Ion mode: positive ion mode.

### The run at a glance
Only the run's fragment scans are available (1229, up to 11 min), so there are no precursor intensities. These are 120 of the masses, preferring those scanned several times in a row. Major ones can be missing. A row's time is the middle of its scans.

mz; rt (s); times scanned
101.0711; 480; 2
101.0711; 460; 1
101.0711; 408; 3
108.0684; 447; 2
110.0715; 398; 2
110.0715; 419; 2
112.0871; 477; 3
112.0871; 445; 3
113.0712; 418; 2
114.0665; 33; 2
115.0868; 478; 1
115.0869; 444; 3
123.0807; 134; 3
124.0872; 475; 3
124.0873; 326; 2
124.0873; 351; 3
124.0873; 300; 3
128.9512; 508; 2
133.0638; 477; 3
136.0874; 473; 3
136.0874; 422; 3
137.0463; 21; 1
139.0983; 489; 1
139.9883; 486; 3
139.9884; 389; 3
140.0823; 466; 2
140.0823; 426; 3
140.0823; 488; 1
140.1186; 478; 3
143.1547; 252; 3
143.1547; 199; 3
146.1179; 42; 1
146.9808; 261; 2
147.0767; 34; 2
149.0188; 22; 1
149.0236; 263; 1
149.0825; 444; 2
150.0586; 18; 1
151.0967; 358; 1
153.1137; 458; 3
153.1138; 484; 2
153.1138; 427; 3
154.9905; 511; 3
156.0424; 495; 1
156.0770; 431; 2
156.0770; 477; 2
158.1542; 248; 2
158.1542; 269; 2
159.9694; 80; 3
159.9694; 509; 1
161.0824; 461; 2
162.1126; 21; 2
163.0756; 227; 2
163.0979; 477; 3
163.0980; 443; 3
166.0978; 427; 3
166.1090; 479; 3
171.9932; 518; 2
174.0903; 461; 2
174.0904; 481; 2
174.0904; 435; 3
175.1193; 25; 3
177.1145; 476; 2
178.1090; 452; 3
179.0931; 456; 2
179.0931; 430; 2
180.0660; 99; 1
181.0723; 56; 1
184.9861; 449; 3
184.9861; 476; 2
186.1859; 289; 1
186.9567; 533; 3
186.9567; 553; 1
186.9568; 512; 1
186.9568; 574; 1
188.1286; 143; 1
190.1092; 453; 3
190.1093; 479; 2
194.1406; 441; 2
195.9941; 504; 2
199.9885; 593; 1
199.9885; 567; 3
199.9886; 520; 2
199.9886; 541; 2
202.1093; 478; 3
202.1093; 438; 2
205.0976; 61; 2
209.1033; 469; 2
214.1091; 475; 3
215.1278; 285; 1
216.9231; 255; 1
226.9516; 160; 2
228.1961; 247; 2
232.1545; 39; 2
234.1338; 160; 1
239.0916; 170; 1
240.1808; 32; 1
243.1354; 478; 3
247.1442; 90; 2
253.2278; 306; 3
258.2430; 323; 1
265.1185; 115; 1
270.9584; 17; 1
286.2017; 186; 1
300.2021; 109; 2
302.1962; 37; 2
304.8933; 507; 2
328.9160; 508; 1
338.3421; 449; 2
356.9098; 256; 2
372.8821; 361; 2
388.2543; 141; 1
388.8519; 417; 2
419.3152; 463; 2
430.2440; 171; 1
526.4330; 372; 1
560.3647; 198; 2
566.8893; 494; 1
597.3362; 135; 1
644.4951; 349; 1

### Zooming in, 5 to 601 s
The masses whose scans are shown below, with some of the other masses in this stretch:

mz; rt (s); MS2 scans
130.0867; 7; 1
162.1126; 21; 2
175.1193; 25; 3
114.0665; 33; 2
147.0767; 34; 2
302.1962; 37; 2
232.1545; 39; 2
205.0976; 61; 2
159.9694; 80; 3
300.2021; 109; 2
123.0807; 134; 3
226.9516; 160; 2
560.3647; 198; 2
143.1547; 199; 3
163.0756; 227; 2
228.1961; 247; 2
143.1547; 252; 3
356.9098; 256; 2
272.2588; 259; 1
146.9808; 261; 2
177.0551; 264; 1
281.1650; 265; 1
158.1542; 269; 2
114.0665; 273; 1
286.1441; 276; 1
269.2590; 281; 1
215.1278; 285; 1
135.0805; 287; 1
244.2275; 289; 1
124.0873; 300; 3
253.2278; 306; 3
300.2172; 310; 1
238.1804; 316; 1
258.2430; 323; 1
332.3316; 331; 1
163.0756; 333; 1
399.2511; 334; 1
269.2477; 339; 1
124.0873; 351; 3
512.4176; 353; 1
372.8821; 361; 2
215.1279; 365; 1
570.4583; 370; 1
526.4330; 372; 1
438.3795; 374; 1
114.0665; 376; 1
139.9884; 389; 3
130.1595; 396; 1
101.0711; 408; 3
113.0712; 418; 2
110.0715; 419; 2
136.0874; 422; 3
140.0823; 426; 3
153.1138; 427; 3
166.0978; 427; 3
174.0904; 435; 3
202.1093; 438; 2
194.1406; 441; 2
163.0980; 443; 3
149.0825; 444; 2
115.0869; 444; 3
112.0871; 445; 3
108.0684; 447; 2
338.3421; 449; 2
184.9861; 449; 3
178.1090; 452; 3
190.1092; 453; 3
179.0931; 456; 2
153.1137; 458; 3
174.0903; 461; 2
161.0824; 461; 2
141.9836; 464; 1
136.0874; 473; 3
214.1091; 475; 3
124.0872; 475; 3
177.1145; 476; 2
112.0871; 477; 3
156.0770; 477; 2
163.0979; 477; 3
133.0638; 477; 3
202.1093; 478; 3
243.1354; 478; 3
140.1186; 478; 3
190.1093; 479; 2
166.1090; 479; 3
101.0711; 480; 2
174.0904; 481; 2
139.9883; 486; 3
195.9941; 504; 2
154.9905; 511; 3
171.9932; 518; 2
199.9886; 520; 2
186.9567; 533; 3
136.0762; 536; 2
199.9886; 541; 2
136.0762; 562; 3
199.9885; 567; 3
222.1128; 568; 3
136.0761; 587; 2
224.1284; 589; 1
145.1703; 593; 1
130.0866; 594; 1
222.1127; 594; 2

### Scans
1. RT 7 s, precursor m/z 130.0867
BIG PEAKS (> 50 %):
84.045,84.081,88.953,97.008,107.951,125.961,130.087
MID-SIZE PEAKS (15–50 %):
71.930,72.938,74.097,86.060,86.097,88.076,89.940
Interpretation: Ion C6H12NO2+, likely [M+H]+ of C6H11NO2; structure open.

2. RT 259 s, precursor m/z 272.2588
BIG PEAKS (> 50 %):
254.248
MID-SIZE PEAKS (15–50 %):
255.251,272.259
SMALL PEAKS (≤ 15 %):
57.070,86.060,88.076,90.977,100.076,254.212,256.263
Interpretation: Ion C16H34NO2+, likely [M+H]+ of C16H33NO2; structure open.
Peaks:
  272.259 C16H34NO2+ precursor
  254.248 C16H32NO+
  100.076 C5H10NO+
  88.076 C4H10NO+
  86.060 C4H8NO+
  57.070 C4H9+
Ranked candidates for C16H33NO2 [M+H]+:
  CCCCCCCCCCCCN1CCOC(O)C1 (in silico): 11%
  none of these: 89%

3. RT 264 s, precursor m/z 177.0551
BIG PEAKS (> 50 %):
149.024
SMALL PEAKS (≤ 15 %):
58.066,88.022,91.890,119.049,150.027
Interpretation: Ion formula C10H9O3+; adduct and structure open. May be an in-source fragment.
Peaks:
  149.024 C8H5O3+
  119.049 C8H7O+

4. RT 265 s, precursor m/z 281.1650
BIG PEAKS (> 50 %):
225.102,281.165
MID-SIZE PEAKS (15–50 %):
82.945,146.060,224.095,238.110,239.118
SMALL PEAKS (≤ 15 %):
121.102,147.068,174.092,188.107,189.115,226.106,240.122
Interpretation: Best ion formula, uncertain: C18H21N2O+.
Peaks:
  281.165 C18H21N2O+ precursor
  239.118 C15H15N2O+
  238.110 C15H14N2O+•
  225.102 C14H13N2O+
  224.095 C14H12N2O+•
  188.107 C12H14NO+
  174.092 C11H12NO+
  147.068 C9H9NO+•
  146.060 C9H8NO+
  121.102 C9H13+

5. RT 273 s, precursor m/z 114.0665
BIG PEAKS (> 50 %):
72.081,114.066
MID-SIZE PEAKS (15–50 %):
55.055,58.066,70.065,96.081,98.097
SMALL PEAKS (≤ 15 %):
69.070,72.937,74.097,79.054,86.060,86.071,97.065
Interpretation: Best ion formula, uncertain: C4H8N3O+.

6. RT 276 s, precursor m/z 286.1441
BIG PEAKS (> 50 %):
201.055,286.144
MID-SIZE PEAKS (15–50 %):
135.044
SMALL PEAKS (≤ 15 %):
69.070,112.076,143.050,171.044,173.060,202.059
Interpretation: Putatively Piperine (C17H19NO3, [M+H]+): O=C(C=CC=Cc1ccc2c(c1)OCO2)N1CCCCC1. Compound class: Alkaloids and derivatives.
Peaks:
  286.144 C17H20NO3+ precursor
  201.055 C12H9O3+
  173.060 C11H9O2+
  171.044 C11H7O2+
  143.050 C10H7O+
  135.044 C8H7O2+
  112.076 C6H10NO+

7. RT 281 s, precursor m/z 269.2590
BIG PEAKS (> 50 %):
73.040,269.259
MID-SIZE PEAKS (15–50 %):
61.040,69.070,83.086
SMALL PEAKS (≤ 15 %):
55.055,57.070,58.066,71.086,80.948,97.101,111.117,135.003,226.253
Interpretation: Ion C16H33N2O+, likely [M+H]+ of C16H32N2O; structure open.
Peaks:
  269.259 C16H33N2O+ precursor
  226.253 C15H32N+
  111.117 C8H15+
  97.101 C7H13+
  83.086 C6H11+
  73.040 C2H5N2O+
  71.086 C5H11+
  69.070 C5H9+
  58.066 C3H8N+
  57.070 C4H9+
  55.055 C4H7+

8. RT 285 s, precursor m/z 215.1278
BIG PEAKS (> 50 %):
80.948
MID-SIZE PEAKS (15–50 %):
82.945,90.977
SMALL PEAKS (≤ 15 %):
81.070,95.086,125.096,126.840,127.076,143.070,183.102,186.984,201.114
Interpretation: Reads as inorganic or metal-containing ion.

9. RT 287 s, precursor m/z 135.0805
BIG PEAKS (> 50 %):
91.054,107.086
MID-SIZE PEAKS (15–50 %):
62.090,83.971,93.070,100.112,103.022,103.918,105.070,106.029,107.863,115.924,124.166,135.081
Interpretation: Ion formula C9H11O+; adduct and structure open.
Peaks:
  135.081 C9H11O+ precursor
  107.086 C8H11+
  105.070 C8H9+
  93.070 C7H9+
  91.054 C7H7+

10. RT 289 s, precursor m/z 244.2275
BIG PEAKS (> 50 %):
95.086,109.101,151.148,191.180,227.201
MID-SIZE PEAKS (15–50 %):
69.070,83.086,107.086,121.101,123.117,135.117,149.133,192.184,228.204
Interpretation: Ion formula C14H30NO2+; adduct and structure open.
Peaks:
  227.201 C14H27O2+
  191.180 C14H23+
  151.148 C11H19+
  149.133 C11H17+
  123.117 C9H15+
  121.101 C9H13+
  109.101 C8H13+
  107.086 C8H11+
  95.086 C7H11+
  83.086 C6H11+
  69.070 C5H9+

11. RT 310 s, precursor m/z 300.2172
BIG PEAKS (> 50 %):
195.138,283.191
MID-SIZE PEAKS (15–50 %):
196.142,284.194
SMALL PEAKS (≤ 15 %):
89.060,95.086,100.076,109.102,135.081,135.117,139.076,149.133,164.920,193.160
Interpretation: Ion C16H30NO4+, likely [M+NH4]+ of C16H26O4; structure open.
Peaks:
  283.191 C16H27O4+
  195.138 C12H19O2+
  193.160 C13H21O+
  149.133 C11H17+
  139.076 C8H11O2+
  135.117 C10H15+
  135.081 C9H11O+
  109.102 C8H13+
  95.086 C7H11+

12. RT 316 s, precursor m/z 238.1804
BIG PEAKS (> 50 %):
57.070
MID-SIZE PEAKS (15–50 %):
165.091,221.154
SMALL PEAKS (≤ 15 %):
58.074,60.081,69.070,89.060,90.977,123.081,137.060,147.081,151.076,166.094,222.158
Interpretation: Ion formula C14H24NO2+; adduct and structure open.
Peaks:
  221.154 C14H21O2+
  165.091 C10H13O2+
  151.076 C9H11O2+
  137.060 C8H9O2+
  123.081 C8H11O+
  57.070 C4H9+

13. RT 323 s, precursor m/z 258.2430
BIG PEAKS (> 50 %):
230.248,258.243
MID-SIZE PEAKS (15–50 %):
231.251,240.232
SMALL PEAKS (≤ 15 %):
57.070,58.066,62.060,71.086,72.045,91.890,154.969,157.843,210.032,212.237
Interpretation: Ion C15H32NO2+, likely [M+H]+ of C15H31NO2; structure open.
Peaks:
  258.243 C15H32NO2+ precursor
  240.232 C15H30NO+
  230.248 C14H32NO+
  212.237 C14H30N+
  72.045 C3H6NO+
  71.086 C5H11+
  62.060 C2H8NO+
  58.066 C3H8N+
  57.070 C4H9+
Ranked candidates for C15H31NO2 [M+H]+:
  CCCCCCCCCCCCN(C=O)CCO (in silico): 20%
  none of these: 80%

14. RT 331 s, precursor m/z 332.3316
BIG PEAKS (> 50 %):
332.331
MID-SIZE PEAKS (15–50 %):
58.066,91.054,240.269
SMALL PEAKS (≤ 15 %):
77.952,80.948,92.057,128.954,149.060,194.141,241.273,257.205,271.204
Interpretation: Benzyl-dimethyl-tetradecylammonium, CCCCCCCCCCCCCC[N+](C)(C)Cc1ccccc1 or a close isomer (C23H42N, [M]+). Class: Benzene and substituted derivatives.
Peaks:
  332.331 C23H42N+ precursor
  240.269 C16H34N+
  91.054 C7H7+
  58.066 C3H8N+

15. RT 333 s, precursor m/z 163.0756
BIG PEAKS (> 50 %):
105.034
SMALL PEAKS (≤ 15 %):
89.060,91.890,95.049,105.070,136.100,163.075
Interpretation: Ion formula C10H11O2+; adduct and structure open.
Peaks:
  163.075 C10H11O2+ precursor
  105.070 C8H9+
  105.034 C7H5O+
  95.049 C6H7O+
Ranked candidates for C10H10O2 [M+H]+:
  Benzoylacetone, CC(=O)CC(=O)c1ccccc1: 41%
  Allyl benzoate, C=CCOC(=O)c1ccccc1: 10%
  none of these: 49%

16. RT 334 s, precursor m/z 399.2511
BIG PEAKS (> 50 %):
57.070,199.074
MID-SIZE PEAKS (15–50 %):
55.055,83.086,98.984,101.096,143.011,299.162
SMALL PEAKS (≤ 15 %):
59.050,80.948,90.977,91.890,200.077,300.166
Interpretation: Tri(butoxyethyl)phosphate, CCCCOCCOP(=O)(OCCOCCCC)OCCOCCCC; C18H39O7P, [M+H]+. No standard was run. Class: Organic phosphoric acids and derivatives.
Peaks:
  299.162 C12H28O6P+
  199.074 C6H16O5P+
  143.011 C2H8O5P+
  101.096 C6H13O+
  98.984 H4O4P+
  83.086 C6H11+
  59.050 C3H7O+
  57.070 C4H9+
  55.055 C4H7+
Ranked candidates for C18H39O7P [M+H]+:
  Tri(butoxyethyl)phosphate, CCCCOCCOP(=O)(OCCOCCCC)OCCOCCCC: 96%
  none of these: 4%

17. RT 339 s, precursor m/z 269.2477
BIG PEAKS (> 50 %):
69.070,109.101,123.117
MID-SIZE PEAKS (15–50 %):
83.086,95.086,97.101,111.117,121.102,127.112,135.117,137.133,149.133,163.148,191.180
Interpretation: Ion C17H33O2+, likely [M+H]+ of C17H32O2; structure open.
Peaks:
  191.180 C14H23+
  137.133 C10H17+
  135.117 C10H15+
  127.112 C8H15O+
  123.117 C9H15+
  121.102 C9H13+
  111.117 C8H15+
  109.101 C8H13+
  97.101 C7H13+
  95.086 C7H11+
  83.086 C6H11+
  69.070 C5H9+
Ranked candidates for C17H32O2 [M+H]+:
  CC(O)CC1C(C)(O)CCC2C(C)(C)CCCC21C: 16%
  none of these: 84%

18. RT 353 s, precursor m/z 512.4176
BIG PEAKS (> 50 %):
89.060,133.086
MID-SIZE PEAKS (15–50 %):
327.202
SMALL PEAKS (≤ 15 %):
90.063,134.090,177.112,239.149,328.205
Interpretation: Ion C26H58NO8+, likely [M+NH4]+ of C26H54O8; structure open. Class: Organooxygen compounds.
Peaks:
  327.202 C14H31O8+
  177.112 C8H17O4+
  133.086 C6H13O3+
  89.060 C4H9O2+

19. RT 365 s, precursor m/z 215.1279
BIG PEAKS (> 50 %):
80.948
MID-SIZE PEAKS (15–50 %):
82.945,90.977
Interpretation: Reads as inorganic or metal-containing ion.

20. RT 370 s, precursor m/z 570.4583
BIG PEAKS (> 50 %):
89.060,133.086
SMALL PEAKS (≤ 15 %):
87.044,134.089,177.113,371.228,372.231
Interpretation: Ion C29H64NO9+, likely [M+NH4]+ of C29H60O9; structure open. Class: Organooxygen compounds.
Peaks:
  371.228 C16H35O9+
  177.113 C8H17O4+
  133.086 C6H13O3+
  89.060 C4H9O2+
Ranked candidates for C29H60O9 [M+NH4]+:
  CCCCCCCCCCCC(C)OCCOCCOCCOCCOCCOCCOCCOCCO: 26%
  CCCCCCCCCCCCCOCCOCCOCCOCCOCCOCCOCCOCCO: 14%
  CCCCCCCCCCC(CC)OCCOCCOCCOCCOCCOCCOCCOCCO (in silico): 4%
  CCCCCCC(CCCCCC)OCCOCCOCCOCCOCCOCCOCCOCCO (in silico): 3%
  none of these: 53%

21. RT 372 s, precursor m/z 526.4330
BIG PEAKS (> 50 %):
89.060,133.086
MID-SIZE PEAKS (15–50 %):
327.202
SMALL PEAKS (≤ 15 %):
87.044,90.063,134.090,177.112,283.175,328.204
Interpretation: Ion C27H60NO8+, likely [M+NH4]+ of C27H56O8; structure open. Class: Organooxygen compounds.
Peaks:
  327.202 C14H31O8+
Ranked candidates for C27H56O8 [M+NH4]+:
  CCCCCCCCCCCCCOCCOCCOCCOCCOCCOCCOCCO: 19%
  CCCCCCCCCCCC(C)OCCOCCOCCOCCOCCOCCOCCO (in silico): 10%
  none of these: 71%

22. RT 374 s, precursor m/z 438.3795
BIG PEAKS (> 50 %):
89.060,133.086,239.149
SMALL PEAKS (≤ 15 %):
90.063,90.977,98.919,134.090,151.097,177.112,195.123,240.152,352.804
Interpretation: Ion C23H52NO6+, likely [M+NH4]+ of C23H48O6; structure open. Class: Organooxygen compounds.
Peaks:
  239.149 C10H23O6+
Ranked candidates for C23H48O6 [M+NH4]+:
  2-[2-[2-[2-(2-tridecoxyethoxy)ethoxy]ethoxy]ethoxy]ethanol, CCCCCCCCCCCCCOCCOCCOCCOCCOCCO: 13%
  CCCCCCCCCCCC(C)OCCOCCOCCOCCOCCO (in silico): 8%
  CCCCCCCC(CCCCC)OCCOCCOCCOCCOCCO: 3%
  none of these: 76%

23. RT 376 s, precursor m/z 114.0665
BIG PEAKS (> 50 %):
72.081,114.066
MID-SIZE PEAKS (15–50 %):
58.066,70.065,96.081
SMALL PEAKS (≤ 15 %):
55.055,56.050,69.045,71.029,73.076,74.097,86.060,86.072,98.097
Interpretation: Ion C4H8N3O+, likely [M+H]+ of C4H7N3O; structure open.

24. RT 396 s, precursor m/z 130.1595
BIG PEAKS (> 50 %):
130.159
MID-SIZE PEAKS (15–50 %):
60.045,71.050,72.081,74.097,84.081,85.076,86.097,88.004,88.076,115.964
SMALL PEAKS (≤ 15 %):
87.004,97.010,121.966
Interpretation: Best ion formula, uncertain: C8H20N+. Much of the strong signal is not assigned to this ion.

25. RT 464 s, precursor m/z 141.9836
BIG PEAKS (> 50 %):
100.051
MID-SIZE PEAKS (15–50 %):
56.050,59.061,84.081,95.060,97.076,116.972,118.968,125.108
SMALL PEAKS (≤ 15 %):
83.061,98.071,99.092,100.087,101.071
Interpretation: No formula scored well. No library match.

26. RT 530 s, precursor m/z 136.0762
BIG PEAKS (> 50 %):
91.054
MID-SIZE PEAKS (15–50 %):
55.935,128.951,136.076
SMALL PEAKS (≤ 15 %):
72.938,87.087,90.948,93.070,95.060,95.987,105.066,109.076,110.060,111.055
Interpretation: Ion formula C8H10NO+; adduct and structure open.

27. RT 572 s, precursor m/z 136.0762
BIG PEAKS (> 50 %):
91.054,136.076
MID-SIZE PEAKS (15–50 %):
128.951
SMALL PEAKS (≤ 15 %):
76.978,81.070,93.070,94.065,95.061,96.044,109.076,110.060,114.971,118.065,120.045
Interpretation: Ion formula C8H10NO+; adduct and structure open.
Peaks:
  136.076 C8H10NO+ precursor
  120.045 C7H6NO+
  118.065 C8H8N+
  110.060 C6H8NO+
  96.044 C5H6NO+
  94.065 C6H8N+
  93.070 C7H9+
  91.054 C7H7+
  81.070 C6H9+

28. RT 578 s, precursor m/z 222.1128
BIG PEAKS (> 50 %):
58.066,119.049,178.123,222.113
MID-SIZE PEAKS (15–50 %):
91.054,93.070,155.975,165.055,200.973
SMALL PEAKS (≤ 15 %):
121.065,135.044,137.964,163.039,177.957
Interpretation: Ion formula C12H16NO3+; adduct and structure open.
Peaks:
  222.113 C12H16NO3+ precursor
  178.123 C11H16NO+
  165.055 C9H9O3+
  163.039 C9H7O3+
  135.044 C8H7O2+
  121.065 C8H9O+
  119.049 C8H7O+
  93.070 C7H9+
  91.054 C7H7+
  58.066 C3H8N+

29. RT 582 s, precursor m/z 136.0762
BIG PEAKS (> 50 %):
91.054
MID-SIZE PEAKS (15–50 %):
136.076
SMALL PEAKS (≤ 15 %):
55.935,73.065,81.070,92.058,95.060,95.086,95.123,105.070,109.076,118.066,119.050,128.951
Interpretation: Ion formula C8H10NO+; adduct and structure open. Class: Benzene and substituted derivatives.
Peaks:
  136.076 C8H10NO+ precursor
  119.050 C8H7O+
  118.066 C8H8N+
  91.054 C7H7+
  81.070 C6H9+

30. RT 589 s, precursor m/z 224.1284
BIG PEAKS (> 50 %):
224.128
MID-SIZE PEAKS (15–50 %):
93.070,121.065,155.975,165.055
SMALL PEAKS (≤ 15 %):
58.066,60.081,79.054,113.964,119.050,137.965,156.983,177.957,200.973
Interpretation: Ion formula C12H18NO3+; adduct and structure open.
Peaks:
  224.128 C12H18NO3+ precursor
  165.055 C9H9O3+
  121.065 C8H9O+
  119.050 C8H7O+
  93.070 C7H9+
  79.054 C6H7+
  60.081 C3H10N+
  58.066 C3H8N+

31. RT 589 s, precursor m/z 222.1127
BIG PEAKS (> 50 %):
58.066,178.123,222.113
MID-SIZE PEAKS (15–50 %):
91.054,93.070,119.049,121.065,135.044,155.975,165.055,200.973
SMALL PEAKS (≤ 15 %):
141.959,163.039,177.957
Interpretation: Ion formula C12H16NO3+; adduct and structure open.
Peaks:
  222.113 C12H16NO3+ precursor
  178.123 C11H16NO+
  165.055 C9H9O3+
  163.039 C9H7O3+
  135.044 C8H7O2+
  121.065 C8H9O+
  119.049 C8H7O+
  93.070 C7H9+
  91.054 C7H7+
  58.066 C3H8N+

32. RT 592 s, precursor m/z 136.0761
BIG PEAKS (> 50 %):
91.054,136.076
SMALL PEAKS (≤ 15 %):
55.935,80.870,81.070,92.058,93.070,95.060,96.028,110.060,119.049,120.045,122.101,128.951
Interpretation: Ion formula C8H10NO+; adduct and structure open.
Peaks:
  136.076 C8H10NO+ precursor
  120.045 C7H6NO+
  119.049 C8H7O+
  110.060 C6H8NO+
  93.070 C7H9+
  91.054 C7H7+
  81.070 C6H9+

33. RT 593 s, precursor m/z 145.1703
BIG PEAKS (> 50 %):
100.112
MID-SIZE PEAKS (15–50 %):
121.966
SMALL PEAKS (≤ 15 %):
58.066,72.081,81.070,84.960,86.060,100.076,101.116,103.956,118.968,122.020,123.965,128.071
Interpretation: Ion C8H21N2+, likely [M+H]+ of C8H20N2; structure open. Class: Organonitrogen compounds.
Peaks:
  100.112 C6H14N+
  72.081 C4H10N+
  58.066 C3H8N+

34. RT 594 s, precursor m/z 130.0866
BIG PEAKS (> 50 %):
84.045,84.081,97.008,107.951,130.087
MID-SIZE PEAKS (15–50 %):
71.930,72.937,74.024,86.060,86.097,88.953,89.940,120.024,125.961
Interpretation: Ion C6H12NO2+, likely [M+H]+ of C6H11NO2; structure open.

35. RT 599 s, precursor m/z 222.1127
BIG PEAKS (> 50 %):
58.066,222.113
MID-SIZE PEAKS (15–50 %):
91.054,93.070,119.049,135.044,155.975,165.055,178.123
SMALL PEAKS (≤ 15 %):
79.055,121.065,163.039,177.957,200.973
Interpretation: Ion formula C12H16NO3+; adduct and structure open.
Peaks:
  222.113 C12H16NO3+ precursor
  178.123 C11H16NO+
  165.055 C9H9O3+
  163.039 C9H7O3+
  135.044 C8H7O2+
  121.065 C8H9O+
  119.049 C8H7O+
  93.070 C7H9+
  91.054 C7H7+
  79.055 C6H7+
  58.066 C3H8N+

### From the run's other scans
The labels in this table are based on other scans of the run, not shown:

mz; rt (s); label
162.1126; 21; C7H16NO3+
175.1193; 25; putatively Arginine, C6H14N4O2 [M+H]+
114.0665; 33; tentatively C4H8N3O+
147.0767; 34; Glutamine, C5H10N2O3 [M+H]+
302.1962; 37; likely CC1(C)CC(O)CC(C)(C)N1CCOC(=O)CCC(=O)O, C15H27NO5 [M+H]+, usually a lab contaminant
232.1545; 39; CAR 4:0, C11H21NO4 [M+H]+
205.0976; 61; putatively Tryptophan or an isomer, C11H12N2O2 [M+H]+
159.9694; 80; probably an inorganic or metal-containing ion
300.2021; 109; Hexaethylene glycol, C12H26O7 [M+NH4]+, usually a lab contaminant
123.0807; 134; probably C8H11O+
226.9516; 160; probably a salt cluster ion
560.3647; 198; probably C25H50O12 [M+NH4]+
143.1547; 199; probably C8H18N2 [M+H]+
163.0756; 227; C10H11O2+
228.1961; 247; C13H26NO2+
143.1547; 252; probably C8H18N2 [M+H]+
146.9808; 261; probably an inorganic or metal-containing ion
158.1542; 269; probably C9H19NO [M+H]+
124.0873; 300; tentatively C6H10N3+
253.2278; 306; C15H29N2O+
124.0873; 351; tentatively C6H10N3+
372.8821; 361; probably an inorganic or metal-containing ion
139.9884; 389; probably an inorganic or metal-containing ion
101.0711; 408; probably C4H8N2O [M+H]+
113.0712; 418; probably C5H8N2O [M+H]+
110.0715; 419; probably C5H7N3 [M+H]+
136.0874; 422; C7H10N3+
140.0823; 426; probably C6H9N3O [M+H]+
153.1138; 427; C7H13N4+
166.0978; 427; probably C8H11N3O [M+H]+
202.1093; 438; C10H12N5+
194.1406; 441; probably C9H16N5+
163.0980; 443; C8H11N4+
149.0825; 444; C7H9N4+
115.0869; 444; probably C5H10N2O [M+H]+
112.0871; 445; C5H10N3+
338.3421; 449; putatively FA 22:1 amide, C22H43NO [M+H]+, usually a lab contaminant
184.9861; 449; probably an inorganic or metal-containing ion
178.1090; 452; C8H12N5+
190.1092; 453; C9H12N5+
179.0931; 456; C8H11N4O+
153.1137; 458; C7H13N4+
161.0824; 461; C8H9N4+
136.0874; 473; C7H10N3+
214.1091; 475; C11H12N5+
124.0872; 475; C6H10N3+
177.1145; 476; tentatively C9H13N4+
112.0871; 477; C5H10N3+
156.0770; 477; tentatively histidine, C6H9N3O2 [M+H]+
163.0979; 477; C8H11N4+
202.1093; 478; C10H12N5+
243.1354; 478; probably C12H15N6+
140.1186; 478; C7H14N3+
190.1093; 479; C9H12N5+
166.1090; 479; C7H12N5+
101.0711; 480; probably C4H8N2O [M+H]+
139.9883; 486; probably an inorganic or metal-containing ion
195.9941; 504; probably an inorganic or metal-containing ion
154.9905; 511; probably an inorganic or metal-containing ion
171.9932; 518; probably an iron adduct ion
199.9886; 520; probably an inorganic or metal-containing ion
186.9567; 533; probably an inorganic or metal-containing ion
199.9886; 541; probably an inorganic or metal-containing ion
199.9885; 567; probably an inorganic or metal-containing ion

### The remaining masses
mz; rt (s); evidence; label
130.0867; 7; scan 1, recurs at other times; probably C6H11NO2 [M+H]+ (perhaps background, or a peak's tail)
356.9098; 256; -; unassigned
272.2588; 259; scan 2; probably C16H33NO2 [M+H]+
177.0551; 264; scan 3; probably C10H9O3+
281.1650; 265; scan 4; tentatively C18H21N2O+
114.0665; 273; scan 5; tentatively C4H8N3O+
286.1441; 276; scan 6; putatively Piperine, C17H19NO3 [M+H]+
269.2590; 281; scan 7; probably C16H32N2O [M+H]+
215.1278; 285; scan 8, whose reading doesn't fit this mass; unassigned
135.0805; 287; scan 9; C9H11O+
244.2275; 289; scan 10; C14H30NO2+
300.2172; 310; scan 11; probably C16H26O4 [M+NH4]+
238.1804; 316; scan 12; C14H24NO2+
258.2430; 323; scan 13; probably C15H31NO2 [M+H]+
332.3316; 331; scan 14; Benzyl-dimethyl-tetradecylammonium or an isomer, C23H42N [M]+, usually a lab contaminant
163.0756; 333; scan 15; C10H11O2+
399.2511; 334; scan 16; Tri(butoxyethyl)phosphate, C18H39O7P [M+H]+, usually a lab contaminant
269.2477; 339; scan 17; probably C17H32O2 [M+H]+
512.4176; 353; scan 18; probably C26H54O8 [M+NH4]+, in a PEG-type series, so probably a contaminant
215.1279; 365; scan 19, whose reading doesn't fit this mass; unassigned
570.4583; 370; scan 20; probably C29H60O9 [M+NH4]+, in a PEG-type series, so probably a contaminant
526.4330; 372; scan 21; probably C27H56O8 [M+NH4]+, in a PEG-type series, so probably a contaminant
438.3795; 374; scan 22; probably C23H48O6 [M+NH4]+, in a PEG-type series, so probably a contaminant
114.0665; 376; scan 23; probably C4H7N3O [M+H]+
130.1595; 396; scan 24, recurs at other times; tentatively C8H20N+ (the spectrum may be mixed) (perhaps background, or a peak's tail)
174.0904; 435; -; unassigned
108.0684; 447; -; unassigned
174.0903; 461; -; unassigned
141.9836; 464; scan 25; unassigned
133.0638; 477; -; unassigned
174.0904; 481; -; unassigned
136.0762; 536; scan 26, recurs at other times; probably C8H10NO+ (perhaps background, or a peak's tail)
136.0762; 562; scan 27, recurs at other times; C8H10NO+ (perhaps background, or a peak's tail)
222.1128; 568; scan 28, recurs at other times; C12H16NO3+ (perhaps background, or a peak's tail)
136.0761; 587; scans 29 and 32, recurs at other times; C8H10NO+ (perhaps background, or a peak's tail)
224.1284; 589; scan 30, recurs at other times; C12H18NO3+ (perhaps background, or a peak's tail)
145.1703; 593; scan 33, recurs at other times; probably C8H20N2 [M+H]+ (perhaps background, or a peak's tail)
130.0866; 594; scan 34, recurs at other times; probably C6H11NO2 [M+H]+ (perhaps background, or a peak's tail)
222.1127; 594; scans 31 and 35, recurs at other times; C12H16NO3+ (perhaps background, or a peak's tail)